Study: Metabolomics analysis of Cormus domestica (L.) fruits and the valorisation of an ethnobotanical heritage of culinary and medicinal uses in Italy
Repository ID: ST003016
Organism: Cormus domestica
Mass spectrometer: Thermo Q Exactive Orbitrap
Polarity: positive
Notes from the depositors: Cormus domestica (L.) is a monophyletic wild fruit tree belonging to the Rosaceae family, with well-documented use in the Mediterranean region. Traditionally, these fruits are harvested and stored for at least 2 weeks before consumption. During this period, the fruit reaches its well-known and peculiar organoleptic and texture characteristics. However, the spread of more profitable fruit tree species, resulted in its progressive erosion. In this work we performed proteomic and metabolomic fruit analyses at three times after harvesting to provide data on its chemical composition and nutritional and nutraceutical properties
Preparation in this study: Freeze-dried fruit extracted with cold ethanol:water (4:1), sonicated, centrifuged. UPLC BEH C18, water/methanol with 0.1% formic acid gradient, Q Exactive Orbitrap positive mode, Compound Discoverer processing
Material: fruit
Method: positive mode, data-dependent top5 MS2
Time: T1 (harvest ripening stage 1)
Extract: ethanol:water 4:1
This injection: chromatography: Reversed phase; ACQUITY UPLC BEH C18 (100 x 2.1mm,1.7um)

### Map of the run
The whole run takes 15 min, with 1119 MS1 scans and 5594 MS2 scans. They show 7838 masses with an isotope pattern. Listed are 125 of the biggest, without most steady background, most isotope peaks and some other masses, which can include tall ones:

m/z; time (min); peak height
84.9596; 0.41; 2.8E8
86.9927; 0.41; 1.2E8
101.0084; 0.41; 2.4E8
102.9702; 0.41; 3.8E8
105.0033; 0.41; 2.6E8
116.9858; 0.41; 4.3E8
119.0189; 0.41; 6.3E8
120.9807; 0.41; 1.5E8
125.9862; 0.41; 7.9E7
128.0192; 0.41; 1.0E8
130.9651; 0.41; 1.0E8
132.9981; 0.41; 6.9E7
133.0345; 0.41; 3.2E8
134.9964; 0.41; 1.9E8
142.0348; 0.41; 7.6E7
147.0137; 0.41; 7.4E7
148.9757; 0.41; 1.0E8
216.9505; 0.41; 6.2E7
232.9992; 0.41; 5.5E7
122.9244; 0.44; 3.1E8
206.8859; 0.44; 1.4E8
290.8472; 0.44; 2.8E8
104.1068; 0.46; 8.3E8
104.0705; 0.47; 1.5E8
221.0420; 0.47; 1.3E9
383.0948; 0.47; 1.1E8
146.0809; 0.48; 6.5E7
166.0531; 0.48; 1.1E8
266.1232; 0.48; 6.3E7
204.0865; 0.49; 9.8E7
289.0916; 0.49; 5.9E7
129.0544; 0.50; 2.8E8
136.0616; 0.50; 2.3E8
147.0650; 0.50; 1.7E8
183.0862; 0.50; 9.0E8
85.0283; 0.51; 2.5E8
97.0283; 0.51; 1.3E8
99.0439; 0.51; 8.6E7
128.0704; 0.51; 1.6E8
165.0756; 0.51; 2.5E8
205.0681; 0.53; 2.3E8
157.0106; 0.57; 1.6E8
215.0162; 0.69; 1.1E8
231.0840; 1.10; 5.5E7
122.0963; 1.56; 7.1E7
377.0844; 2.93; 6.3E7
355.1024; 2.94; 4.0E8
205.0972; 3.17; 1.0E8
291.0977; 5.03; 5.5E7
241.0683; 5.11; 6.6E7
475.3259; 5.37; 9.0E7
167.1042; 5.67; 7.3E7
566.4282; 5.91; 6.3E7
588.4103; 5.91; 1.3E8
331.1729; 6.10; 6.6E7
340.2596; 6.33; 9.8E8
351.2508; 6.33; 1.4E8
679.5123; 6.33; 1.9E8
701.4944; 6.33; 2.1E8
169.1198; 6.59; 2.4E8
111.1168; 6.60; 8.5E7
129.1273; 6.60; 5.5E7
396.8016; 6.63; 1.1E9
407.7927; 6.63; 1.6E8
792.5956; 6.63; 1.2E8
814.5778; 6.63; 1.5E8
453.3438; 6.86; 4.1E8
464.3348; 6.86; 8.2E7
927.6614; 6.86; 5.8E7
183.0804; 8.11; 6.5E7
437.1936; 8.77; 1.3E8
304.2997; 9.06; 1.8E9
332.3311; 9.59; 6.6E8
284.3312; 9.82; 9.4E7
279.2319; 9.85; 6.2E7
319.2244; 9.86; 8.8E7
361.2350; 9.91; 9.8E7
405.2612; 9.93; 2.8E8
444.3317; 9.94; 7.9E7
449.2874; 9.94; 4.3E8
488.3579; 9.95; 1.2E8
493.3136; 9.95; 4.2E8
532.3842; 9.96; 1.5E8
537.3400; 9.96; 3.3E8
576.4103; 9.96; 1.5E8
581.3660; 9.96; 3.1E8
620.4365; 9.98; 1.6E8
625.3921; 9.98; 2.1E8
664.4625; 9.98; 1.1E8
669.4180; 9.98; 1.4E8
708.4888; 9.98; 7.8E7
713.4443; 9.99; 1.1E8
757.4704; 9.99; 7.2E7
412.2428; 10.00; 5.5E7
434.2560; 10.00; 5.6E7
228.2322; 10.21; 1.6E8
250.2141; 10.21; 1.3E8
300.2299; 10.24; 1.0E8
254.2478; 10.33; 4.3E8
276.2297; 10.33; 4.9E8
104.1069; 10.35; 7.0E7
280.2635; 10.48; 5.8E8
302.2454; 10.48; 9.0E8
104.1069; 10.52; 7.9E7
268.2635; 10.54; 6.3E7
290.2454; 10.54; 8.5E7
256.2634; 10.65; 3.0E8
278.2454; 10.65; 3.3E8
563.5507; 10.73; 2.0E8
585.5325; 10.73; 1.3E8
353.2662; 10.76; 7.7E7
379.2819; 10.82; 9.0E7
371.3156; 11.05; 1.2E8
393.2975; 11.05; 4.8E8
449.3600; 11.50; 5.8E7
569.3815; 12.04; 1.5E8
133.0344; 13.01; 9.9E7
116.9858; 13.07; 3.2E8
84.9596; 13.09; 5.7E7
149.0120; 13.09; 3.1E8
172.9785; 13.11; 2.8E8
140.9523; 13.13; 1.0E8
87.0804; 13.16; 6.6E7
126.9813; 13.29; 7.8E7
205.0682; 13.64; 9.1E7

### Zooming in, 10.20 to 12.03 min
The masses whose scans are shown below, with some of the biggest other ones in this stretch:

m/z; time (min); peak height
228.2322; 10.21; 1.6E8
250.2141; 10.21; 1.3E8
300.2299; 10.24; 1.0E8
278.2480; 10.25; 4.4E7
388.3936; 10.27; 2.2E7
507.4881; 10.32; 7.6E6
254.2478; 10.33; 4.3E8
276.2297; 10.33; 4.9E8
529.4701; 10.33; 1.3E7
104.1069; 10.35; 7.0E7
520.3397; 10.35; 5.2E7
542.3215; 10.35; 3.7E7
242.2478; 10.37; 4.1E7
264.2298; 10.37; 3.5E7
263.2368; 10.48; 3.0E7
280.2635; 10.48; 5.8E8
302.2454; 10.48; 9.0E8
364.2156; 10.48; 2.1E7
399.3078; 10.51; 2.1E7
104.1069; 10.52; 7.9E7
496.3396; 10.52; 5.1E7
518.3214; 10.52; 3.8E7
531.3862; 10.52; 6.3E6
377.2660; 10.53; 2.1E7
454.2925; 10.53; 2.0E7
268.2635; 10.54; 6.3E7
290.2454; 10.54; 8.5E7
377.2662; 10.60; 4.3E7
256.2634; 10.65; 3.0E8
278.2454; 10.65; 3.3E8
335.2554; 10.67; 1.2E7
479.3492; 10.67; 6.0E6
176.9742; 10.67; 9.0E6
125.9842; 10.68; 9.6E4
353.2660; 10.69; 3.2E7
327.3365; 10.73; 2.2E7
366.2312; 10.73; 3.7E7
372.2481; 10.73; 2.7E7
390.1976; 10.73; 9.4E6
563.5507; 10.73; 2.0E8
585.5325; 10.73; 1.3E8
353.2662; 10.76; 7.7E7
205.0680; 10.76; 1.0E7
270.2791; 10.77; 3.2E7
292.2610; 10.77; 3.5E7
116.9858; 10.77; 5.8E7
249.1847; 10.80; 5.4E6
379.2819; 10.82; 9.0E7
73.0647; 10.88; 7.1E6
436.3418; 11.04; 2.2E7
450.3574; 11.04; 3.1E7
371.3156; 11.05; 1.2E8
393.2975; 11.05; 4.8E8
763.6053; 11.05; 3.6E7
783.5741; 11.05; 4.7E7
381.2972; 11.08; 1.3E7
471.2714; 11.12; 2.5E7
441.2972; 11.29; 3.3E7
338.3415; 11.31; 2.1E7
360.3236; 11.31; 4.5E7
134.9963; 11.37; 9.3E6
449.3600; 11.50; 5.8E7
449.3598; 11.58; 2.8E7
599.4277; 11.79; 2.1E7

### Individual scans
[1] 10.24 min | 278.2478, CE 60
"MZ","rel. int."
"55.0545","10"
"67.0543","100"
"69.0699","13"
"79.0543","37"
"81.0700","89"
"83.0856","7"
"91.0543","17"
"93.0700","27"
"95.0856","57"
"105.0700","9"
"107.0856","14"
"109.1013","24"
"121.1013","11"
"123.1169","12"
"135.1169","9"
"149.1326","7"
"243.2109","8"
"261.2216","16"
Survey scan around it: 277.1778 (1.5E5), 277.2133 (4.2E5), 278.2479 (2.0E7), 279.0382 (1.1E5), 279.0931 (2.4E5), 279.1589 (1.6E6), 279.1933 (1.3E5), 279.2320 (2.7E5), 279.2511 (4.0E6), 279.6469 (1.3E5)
Composition C18H32NO+; not identified further. Class: Fatty Acyls.
Peaks: 261.2216 C18H29O+ loss of NH3 | 243.2109 C18H27+ loss of H2O + NH3 | 149.1326 C11H17+ | 135.1169 C10H15+ | 123.1169 C9H15+ | 121.1013 C9H13+ | 109.1013 C8H13+ | 107.0856 C8H11+ | 105.0700 C8H9+ | 95.0856 C7H11+ | 93.0700 C7H9+ | 91.0543 C7H7+ | 83.0856 C6H11+ | 81.0700 C6H9+ | 79.0543 C6H7+ | 69.0699 C5H9+ | 67.0543 C5H7+ | 55.0545 C4H7+

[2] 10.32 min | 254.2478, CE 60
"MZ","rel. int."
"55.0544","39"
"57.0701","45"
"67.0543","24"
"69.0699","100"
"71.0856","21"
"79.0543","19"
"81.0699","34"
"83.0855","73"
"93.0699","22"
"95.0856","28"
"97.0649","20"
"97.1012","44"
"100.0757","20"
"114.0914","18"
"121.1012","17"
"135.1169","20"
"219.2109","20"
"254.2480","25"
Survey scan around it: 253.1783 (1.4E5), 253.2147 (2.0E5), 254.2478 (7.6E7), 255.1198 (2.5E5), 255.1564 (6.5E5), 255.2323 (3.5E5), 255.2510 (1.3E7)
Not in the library, but it fragments like FA 18:1 amide offset by -28.0313 = -C2H4. (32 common, 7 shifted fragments) So [M+H]+ of C16H31NO. Reads as C2H4 fewer (chain two carbons shorter).
Peaks: 254.2480 C16H32NO+ (precursor) | 219.2109 C16H27+ loss of H2O + NH3 | 135.1169 C10H15+ | 121.1012 C9H13+ | 114.0914 C6H12NO+ | 100.0757 C5H10NO+ | 97.1012 C7H13+ | 97.0649 C6H9O+ | 95.0856 C7H11+ | 93.0699 C7H9+ | 83.0855 C6H11+ | 81.0699 C6H9+ | 79.0543 C6H7+ | 71.0856 C5H11+ | 69.0699 C5H9+ | 67.0543 C5H7+ | 57.0701 C4H9+ | 55.0544 C4H7+

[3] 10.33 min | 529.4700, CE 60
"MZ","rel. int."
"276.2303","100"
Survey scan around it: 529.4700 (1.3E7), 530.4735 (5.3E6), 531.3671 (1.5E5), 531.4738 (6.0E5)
Elutes with scan 2, and together they fit one molecule, C16H31NO, as [M+H]+ there and [2M+Na]+ here. Tentatively the lipid FA 16:1 amide (C16H31NO, [2M+Na]+). This ion alone may not settle the call.
Peaks: 276.2303 C16H31NNaO+

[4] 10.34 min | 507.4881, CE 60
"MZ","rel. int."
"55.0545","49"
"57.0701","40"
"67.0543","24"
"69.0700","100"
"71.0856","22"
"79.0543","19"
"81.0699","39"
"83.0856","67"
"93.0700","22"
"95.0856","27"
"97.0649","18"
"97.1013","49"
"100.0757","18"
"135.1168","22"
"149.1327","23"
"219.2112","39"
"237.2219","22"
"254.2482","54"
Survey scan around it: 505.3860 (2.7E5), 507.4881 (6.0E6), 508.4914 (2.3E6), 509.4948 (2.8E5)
Appears at about the same time as scan 3, and the two masses fit one molecule, C16H31NO, as [2M+Na]+ there and [2M+H]+ here. The ion is then C32H63N2O2+.
Peaks: 254.2482 C16H32NO+ | 237.2219 C16H29O+ | 219.2112 C16H27+ | 149.1327 C11H17+ | 135.1168 C10H15+ | 100.0757 C5H10NO+ | 97.1013 C7H13+ | 97.0649 C6H9O+ | 95.0856 C7H11+ | 93.0700 C7H9+ | 83.0856 C6H11+ | 81.0699 C6H9+ | 79.0543 C6H7+ | 71.0856 C5H11+ | 69.0700 C5H9+ | 67.0543 C5H7+ | 57.0701 C4H9+ | 55.0545 C4H7+

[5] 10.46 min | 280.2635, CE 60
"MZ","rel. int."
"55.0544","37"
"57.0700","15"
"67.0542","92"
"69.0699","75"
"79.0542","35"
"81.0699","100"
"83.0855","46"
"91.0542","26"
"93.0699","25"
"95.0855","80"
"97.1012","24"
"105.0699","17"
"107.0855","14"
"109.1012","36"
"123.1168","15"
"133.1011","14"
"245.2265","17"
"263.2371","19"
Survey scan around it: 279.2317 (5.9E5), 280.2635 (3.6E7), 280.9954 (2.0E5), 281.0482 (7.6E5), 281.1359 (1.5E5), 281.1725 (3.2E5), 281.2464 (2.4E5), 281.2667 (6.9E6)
Composition C18H34NO+; not identified further. Class: Fatty Acyls.
Peaks: 263.2371 C18H31O+ loss of NH3 | 245.2265 C18H29+ loss of H2O + NH3 | 133.1011 C10H13+ | 123.1168 C9H15+ | 109.1012 C8H13+ | 107.0855 C8H11+ | 105.0699 C8H9+ | 97.1012 C7H13+ | 95.0855 C7H11+ | 93.0699 C7H9+ | 91.0542 C7H7+ | 83.0855 C6H11+ | 81.0699 C6H9+ | 79.0542 C6H7+ | 69.0699 C5H9+ | 67.0542 C5H7+ | 57.0700 C4H9+ | 55.0544 C4H7+

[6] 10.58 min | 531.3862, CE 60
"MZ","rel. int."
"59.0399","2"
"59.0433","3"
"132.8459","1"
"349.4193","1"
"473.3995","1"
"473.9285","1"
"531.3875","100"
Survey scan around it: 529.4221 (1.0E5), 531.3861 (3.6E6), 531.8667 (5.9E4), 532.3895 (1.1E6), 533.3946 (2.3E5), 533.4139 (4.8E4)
Composition C27H56NaO8+; not identified further. This ion alone may not settle the call.

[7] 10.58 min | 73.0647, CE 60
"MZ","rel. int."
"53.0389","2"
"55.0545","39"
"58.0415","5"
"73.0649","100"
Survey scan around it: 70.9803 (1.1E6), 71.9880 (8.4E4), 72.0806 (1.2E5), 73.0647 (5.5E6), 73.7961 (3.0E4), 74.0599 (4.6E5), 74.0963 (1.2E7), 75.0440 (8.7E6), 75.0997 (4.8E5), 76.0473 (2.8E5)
Likely formula C4H8O ([M+H]+, ion C4H9O+). Class: Organooxygen compounds.
Peaks: 73.0649 C4H9O+ (precursor) | 55.0545 C4H7+ loss of H2O
Structure candidates for C4H8O [M+H]+, most likely first: Butanone, CCC(C)=O (33%) | 2-methylpropanal, CC(C)C=O (11%) | other (56%)

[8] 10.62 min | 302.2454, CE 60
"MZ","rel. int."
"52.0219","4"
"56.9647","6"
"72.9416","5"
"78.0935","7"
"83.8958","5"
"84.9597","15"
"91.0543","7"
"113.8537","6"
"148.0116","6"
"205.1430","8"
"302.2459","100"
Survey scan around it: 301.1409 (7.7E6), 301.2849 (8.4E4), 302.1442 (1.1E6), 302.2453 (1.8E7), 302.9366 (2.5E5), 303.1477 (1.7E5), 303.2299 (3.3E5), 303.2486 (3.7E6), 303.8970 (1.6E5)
Elutes with scan 5, and together they fit one molecule, C18H33NO, as [M+H]+ there and [M+Na]+ here. So this ion is probably C18H33NNaO+.

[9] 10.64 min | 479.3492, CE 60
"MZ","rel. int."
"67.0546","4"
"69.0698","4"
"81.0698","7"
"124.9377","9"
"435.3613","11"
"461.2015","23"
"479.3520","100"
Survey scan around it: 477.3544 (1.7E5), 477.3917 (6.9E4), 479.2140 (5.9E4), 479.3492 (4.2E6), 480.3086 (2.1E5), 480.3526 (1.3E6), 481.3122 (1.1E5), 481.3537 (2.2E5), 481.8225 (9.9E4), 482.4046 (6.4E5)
Composition C30H48NaO3+; not identified further. This ion alone may not settle the call.

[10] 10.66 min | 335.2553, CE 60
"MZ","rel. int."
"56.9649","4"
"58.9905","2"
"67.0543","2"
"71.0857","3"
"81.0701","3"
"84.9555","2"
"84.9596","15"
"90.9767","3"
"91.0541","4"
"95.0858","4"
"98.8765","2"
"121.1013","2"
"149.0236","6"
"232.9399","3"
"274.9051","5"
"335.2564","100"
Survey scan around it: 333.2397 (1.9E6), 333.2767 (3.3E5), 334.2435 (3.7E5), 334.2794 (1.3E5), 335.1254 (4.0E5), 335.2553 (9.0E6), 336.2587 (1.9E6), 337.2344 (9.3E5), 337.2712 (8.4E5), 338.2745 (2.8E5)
Low-mass fragments fit 121.1013 C9H13+, 95.0858 C7H11+, 91.0541 C7H7+, 81.0701 C6H9+, 71.0857 C5H11+, 67.0543 C5H7+. Possible markers: 91.0541 (benzyl or tropylium).

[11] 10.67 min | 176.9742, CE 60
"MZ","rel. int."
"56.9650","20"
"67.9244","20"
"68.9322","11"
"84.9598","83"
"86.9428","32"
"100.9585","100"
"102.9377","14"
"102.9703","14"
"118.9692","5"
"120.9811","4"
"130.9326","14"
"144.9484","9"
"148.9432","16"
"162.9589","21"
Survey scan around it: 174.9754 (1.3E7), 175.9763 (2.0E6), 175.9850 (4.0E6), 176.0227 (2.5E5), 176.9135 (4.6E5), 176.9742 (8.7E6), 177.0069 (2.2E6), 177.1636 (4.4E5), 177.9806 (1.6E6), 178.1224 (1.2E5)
Likely inorganic or metal-containing ion.

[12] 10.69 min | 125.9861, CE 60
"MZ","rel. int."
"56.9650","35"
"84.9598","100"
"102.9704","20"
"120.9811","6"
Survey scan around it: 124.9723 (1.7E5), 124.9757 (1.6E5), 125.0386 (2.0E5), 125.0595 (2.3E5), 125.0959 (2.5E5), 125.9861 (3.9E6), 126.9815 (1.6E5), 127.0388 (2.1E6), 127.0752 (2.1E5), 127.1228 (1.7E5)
Probably not a sample metabolite as such: calcium adduct ion, CaC3H4NO2+.

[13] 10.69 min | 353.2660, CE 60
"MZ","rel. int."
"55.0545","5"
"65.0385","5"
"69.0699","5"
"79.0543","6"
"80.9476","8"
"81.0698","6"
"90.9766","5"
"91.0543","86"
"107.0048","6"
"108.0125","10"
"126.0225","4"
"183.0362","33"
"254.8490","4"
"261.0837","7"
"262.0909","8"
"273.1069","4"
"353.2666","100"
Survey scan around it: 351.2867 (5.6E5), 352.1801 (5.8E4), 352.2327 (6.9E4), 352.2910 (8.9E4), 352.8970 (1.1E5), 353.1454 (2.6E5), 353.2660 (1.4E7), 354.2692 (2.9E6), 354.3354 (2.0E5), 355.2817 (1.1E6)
Low-mass fragments fit 91.0543 C7H7+, 81.0698 C6H9+, 79.0543 C6H7+, 69.0699 C5H9+, 65.0385 C5H5+, 55.0545 C4H7+. Possible markers: 91.0543 (benzyl or tropylium).

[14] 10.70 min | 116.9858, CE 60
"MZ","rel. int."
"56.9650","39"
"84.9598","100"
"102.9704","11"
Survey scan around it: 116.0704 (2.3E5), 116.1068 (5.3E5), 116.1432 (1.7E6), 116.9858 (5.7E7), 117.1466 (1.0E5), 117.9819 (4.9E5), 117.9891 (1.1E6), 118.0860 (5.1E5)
Likely inorganic or metal-containing ion.

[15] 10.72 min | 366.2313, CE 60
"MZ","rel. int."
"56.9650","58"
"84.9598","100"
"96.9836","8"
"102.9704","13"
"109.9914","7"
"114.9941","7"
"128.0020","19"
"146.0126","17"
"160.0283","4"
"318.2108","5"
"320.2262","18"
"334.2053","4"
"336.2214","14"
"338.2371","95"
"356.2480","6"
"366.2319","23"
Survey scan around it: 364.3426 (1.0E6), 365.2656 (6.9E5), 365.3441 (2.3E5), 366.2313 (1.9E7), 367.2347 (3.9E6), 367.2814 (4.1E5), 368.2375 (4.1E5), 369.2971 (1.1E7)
Mass differences fit CO to 338.2371, CH2O to 336.2214, CH2O2 to 320.2262.

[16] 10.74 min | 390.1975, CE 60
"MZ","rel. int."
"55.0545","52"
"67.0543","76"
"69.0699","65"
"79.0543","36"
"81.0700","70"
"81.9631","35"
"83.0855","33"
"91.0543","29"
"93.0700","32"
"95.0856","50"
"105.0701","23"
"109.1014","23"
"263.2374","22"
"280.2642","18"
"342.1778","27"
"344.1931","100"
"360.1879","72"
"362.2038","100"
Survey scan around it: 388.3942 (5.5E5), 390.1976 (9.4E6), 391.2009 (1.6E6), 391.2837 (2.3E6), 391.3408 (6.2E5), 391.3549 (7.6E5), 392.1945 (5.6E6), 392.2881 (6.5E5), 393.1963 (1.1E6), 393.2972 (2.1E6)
Mass differences fit CO to 362.2038, CH2O to 360.1879, CH2O2 to 344.1931. Low-mass fragments fit 109.1014 C8H13+, 105.0701 C8H9+, 95.0856 C7H11+, 93.0700 C7H9+, 91.0543 C7H7+, 83.0855 C6H11+, 81.0700 C6H9+, 79.0543 C6H7+, 69.0699 C5H9+, 67.0543 C5H7+, 55.0545 C4H7+. Possible markers: 91.0543 (benzyl or tropylium).

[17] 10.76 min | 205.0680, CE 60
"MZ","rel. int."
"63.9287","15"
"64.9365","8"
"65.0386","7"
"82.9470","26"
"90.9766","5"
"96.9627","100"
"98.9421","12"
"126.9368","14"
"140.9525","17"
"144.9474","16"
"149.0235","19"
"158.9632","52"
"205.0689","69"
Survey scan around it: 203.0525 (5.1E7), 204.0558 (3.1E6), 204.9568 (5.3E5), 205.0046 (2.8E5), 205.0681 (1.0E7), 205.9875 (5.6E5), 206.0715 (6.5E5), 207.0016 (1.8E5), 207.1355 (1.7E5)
Composition C6H14NaO6+; not identified further. This ion alone may not settle the call. Some main peaks are unassigned, so the spectrum may be mixed.

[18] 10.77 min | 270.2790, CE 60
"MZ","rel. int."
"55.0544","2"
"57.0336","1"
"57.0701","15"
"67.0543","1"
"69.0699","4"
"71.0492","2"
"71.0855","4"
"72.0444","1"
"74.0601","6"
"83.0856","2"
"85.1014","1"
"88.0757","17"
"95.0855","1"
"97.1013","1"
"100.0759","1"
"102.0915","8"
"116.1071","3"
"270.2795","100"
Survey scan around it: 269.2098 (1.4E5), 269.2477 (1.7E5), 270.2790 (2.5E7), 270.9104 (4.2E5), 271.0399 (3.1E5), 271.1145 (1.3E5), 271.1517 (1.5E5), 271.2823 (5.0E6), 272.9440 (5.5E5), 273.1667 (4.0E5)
Tentatively Heptadecanamide, CCCCCCCCCCCCCCCCC(N)=O or a related isomer (C17H35NO, [M+H]+). Class: Fatty Acyls.
Peaks: 270.2795 C17H36NO+ (precursor) | 116.1071 C6H14NO+ | 102.0915 C5H12NO+ | 100.0759 C5H10NO+ | 97.1013 C7H13+ | 95.0855 C7H11+ | 88.0757 C4H10NO+ | 85.1014 C6H13+ | 83.0856 C6H11+ | 74.0601 C3H8NO+ | 72.0444 C3H6NO+ | 71.0855 C5H11+ | 71.0492 C4H7O+ | 69.0699 C5H9+ | 67.0543 C5H7+ | 57.0701 C4H9+ | 57.0336 C3H5O+ | 55.0544 C4H7+

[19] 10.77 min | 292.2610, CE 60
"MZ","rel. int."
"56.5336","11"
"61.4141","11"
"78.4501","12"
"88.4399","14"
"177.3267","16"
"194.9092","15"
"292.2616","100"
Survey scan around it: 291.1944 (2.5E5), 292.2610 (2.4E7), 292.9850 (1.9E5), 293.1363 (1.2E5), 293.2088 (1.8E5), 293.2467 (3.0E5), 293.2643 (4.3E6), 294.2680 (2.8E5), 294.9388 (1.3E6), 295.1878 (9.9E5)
Comes out with scan 18, and together they fit one molecule, C17H35NO, as [M+H]+ there and [M+Na]+ here. That would make the ion C17H35NNaO+.

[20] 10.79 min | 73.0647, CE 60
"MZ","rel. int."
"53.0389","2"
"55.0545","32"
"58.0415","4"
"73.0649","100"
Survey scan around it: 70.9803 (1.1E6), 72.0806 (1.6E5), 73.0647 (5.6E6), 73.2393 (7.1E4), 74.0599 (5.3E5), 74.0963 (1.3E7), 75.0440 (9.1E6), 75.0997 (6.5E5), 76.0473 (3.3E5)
Likely formula C4H8O ([M+H]+, ion C4H9O+). Class: Organooxygen compounds.
Peaks: 73.0649 C4H9O+ (precursor) | 55.0545 C4H7+ loss of H2O
Structure candidates for C4H8O [M+H]+, most likely first: Butanone, CCC(C)=O (33%) | 2-methylpropanal, CC(C)C=O (11%) | other (56%)

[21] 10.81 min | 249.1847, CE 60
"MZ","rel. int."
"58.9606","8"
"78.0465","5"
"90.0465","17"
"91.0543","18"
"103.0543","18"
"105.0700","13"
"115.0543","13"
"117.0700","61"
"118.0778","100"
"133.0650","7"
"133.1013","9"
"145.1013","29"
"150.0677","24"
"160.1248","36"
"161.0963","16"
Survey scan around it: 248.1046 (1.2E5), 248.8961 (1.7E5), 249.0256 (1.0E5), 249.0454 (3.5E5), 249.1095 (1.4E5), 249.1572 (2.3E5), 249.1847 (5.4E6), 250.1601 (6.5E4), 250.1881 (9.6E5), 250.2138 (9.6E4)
Likely formula C16H24O2 ([M+H]+, ion C16H25O2+).
Peaks: 161.0963 C11H13O+ loss of C5H12O | 160.1248 C12H16+• | 150.0677 C9H10O2+• | 145.1013 C11H13+ | 133.1013 C10H13+ | 133.0650 C9H9O+ | 118.0778 C9H10+• | 117.0700 C9H9+ | 115.0543 C9H7+ | 105.0700 C8H9+ | 103.0543 C8H7+ | 91.0543 C7H7+ | 90.0465 C7H6+•

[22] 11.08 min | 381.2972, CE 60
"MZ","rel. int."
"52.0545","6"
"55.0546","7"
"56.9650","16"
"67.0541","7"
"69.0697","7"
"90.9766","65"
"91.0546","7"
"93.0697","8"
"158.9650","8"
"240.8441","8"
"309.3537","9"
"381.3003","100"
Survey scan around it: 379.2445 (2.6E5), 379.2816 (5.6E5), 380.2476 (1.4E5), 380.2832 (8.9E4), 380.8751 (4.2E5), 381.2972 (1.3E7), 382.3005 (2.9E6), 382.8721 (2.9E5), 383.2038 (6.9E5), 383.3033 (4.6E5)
Low-mass fragments fit 93.0697 C7H9+, 91.0546 C7H7+, 69.0697 C5H9+, 67.0541 C5H7+, 55.0546 C4H7+.

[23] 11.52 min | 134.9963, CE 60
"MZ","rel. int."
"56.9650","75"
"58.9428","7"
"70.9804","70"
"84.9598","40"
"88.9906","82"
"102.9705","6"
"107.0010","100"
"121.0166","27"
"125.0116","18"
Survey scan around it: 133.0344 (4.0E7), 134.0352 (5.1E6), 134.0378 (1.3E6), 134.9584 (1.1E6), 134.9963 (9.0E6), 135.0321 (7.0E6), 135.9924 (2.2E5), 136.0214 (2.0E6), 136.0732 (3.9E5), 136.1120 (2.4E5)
Probably not a sample metabolite as such: calcium adduct ion, CaC2H7O4+. The spectrum may be mixed.

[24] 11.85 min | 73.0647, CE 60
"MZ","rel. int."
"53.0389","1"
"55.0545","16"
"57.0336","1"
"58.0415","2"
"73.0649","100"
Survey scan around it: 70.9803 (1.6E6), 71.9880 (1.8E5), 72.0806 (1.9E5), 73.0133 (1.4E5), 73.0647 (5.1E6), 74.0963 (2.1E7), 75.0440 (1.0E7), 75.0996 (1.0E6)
Likely formula C4H8O ([M+H]+, ion C4H9O+). Class: Organooxygen compounds.
Peaks: 73.0649 C4H9O+ (precursor) | 57.0336 C3H5O+ loss of CH4 | 55.0545 C4H7+ loss of H2O
Structure candidates for C4H8O [M+H]+, most likely first: Butanone, CCC(C)=O (33%) | 2-methylpropanal, CC(C)C=O (11%) | other (56%)

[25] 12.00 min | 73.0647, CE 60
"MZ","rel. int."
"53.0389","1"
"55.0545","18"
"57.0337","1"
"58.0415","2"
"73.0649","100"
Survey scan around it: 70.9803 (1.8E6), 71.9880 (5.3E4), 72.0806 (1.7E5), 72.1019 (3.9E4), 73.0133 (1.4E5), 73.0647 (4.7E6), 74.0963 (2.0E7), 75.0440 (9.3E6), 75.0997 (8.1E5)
Likely formula C4H8O ([M+H]+, ion C4H9O+). Class: Organooxygen compounds.
Peaks: 73.0649 C4H9O+ (precursor) | 57.0337 C3H5O+ loss of CH4 | 55.0545 C4H7+ loss of H2O
Structure candidates for C4H8O [M+H]+, most likely first: Butanone, CCC(C)=O (33%) | 2-methylpropanal, CC(C)C=O (11%) | other (56%)

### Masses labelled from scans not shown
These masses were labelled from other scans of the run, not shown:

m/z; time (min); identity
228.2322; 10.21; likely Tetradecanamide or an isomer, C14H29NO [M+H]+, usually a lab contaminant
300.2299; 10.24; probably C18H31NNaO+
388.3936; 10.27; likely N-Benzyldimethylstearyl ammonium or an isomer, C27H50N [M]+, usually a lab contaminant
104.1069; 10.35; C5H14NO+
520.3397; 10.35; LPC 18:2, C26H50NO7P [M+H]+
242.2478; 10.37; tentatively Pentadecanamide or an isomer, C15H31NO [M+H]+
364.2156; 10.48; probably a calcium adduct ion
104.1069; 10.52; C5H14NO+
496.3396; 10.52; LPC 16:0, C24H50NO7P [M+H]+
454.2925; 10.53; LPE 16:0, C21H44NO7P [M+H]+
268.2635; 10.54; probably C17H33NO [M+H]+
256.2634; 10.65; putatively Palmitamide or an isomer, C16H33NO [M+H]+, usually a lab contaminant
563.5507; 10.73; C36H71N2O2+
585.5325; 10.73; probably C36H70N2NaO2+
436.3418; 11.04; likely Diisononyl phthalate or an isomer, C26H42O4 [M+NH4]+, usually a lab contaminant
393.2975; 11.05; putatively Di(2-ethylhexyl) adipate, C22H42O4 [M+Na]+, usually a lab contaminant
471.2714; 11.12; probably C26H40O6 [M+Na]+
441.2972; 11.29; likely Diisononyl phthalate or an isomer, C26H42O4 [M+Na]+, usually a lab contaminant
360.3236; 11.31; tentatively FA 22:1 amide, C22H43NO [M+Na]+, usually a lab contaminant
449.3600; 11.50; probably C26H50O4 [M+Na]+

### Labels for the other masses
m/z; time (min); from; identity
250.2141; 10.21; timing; probably [M+Na]+ of the molecule that gives 228.2322 (likely Tetradecanamide or an isomer), usually a lab contaminant
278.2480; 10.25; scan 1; C18H32NO+
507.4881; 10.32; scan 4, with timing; probably [2M+H]+ of the molecule that gives 529.4701 (tentatively FA 16:1 amide), usually a lab contaminant
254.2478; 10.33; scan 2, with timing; probably [M+H]+ of the molecule that gives 529.4701 (tentatively FA 16:1 amide), usually a lab contaminant
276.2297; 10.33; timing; probably [M+Na]+ of the molecule that gives 529.4701 (tentatively FA 16:1 amide), usually a lab contaminant
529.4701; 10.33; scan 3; tentatively FA 16:1 amide, C16H31NO [2M+Na]+, usually a lab contaminant
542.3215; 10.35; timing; probably [M+Na]+ of the molecule that gives 520.3397 (LPC 18:2)
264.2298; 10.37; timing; probably [M+Na]+ of the molecule that gives 242.2478 (tentatively Pentadecanamide or an isomer)
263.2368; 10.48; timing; probably [M+H-NH3]+ of the molecule that gives 280.2635 (C18H33NO)
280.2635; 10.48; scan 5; C18H34NO+, which with 302.2454 and 263.2368 fits [M+H]+ of C18H33NO
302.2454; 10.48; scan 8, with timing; probably [M+Na]+ of the molecule that gives 280.2635 (C18H33NO)
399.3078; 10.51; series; probably an ethoxylated polymer, in a series 44.026 Da apart in neutral mass
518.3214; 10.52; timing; probably [M+Na]+ of the molecule that gives 496.3396 (LPC 16:0)
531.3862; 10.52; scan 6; probably C27H56NaO8+, in a PEG-type series, so probably a contaminant
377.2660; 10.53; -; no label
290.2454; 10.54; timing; probably [M+Na]+ of the molecule that gives 268.2635 (C17H33NO)
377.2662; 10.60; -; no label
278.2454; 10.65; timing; probably [M+Na]+ of the molecule that gives 256.2634 (putatively Palmitamide or an isomer), usually a lab contaminant
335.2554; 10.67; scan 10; no label
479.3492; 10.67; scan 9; probably C30H48NaO3+
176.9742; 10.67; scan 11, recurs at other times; probably an inorganic or metal-containing ion (perhaps background, or a peak's tail)
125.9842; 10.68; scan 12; probably a calcium adduct ion
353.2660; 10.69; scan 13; no label
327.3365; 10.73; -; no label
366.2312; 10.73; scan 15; no label
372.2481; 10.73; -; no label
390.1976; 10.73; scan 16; no label
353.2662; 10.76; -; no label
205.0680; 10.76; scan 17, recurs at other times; probably C6H14NaO6+ (the spectrum may be mixed) (perhaps background, or a peak's tail)
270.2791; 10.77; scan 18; tentatively Heptadecanamide or an isomer, C17H35NO [M+H]+, usually a lab contaminant
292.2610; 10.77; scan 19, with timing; probably [M+Na]+ of the molecule that gives 270.2791 (tentatively Heptadecanamide or an isomer), usually a lab contaminant
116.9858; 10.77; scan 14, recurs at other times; probably an inorganic or metal-containing ion (perhaps background, or a peak's tail)
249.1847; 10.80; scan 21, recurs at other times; probably C16H24O2 [M+H]+ (perhaps background, or a peak's tail)
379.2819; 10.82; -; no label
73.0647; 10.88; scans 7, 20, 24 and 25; probably C4H8O [M+H]+
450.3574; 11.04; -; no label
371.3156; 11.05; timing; probably [M+H]+ of the molecule that gives 393.2975 (putatively Di(2-ethylhexyl) adipate), usually a lab contaminant
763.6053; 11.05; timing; probably [2M+Na]+ of the molecule that gives 393.2975 (putatively Di(2-ethylhexyl) adipate), usually a lab contaminant
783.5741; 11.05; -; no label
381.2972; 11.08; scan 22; no label
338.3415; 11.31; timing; probably [M+H]+ of the molecule that gives 360.3236 (tentatively FA 22:1 amide), usually a lab contaminant
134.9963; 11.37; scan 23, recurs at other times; probably a calcium adduct ion (perhaps background, or a peak's tail)
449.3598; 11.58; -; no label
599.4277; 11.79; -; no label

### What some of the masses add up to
- At 10.21 min, 2 masses probably come from one molecule, likely Tetradecanamide or an isomer (C14H29NO), usually a lab contaminant: 228.2322 [M+H]+ and 250.2141 [M+Na]+.
- At 10.33 min, 4 masses probably come from one molecule, tentatively FA 16:1 amide (C16H31NO), usually a lab contaminant: 529.4701 [2M+Na]+, 254.2478 [M+H]+, 276.2297 [M+Na]+ and 507.4881 [2M+H]+.
- At 10.35 min, 2 masses probably come from one molecule, LPC 18:2 (C26H50NO7P): 520.3397 [M+H]+ and 542.3215 [M+Na]+.
- At 10.37 min, 2 masses probably come from one molecule, tentatively Pentadecanamide or an isomer (C15H31NO): 242.2478 [M+H]+ and 264.2298 [M+Na]+.
- At 10.48 min, 3 masses probably come from one molecule, C18H33NO: 280.2635 [M+H]+, 302.2454 [M+Na]+ and 263.2368 [M+H-NH3]+.
- At 10.52 min, 2 masses probably come from one molecule, LPC 16:0 (C24H50NO7P): 496.3396 [M+H]+ and 518.3214 [M+Na]+.
- At 10.54 min, 2 masses probably come from one molecule, C17H33NO: 268.2635 [M+H]+ and 290.2454 [M+Na]+.
- At 10.65 min, 2 masses probably come from one molecule, putatively Palmitamide or an isomer (C16H33NO), usually a lab contaminant: 256.2634 [M+H]+ and 278.2454 [M+Na]+.
- At 10.77 min, 2 masses probably come from one molecule, tentatively Heptadecanamide or an isomer (C17H35NO), usually a lab contaminant: 270.2791 [M+H]+ and 292.2610 [M+Na]+.
- At 11.05 min, 3 masses probably come from one molecule, putatively Di(2-ethylhexyl) adipate (C22H42O4), usually a lab contaminant: 393.2975 [M+Na]+, 371.3156 [M+H]+ and 763.6053 [2M+Na]+.
- At 11.31 min, 2 masses probably come from one molecule, tentatively FA 22:1 amide (C22H43NO), usually a lab contaminant: 360.3236 [M+Na]+ and 338.3415 [M+H]+.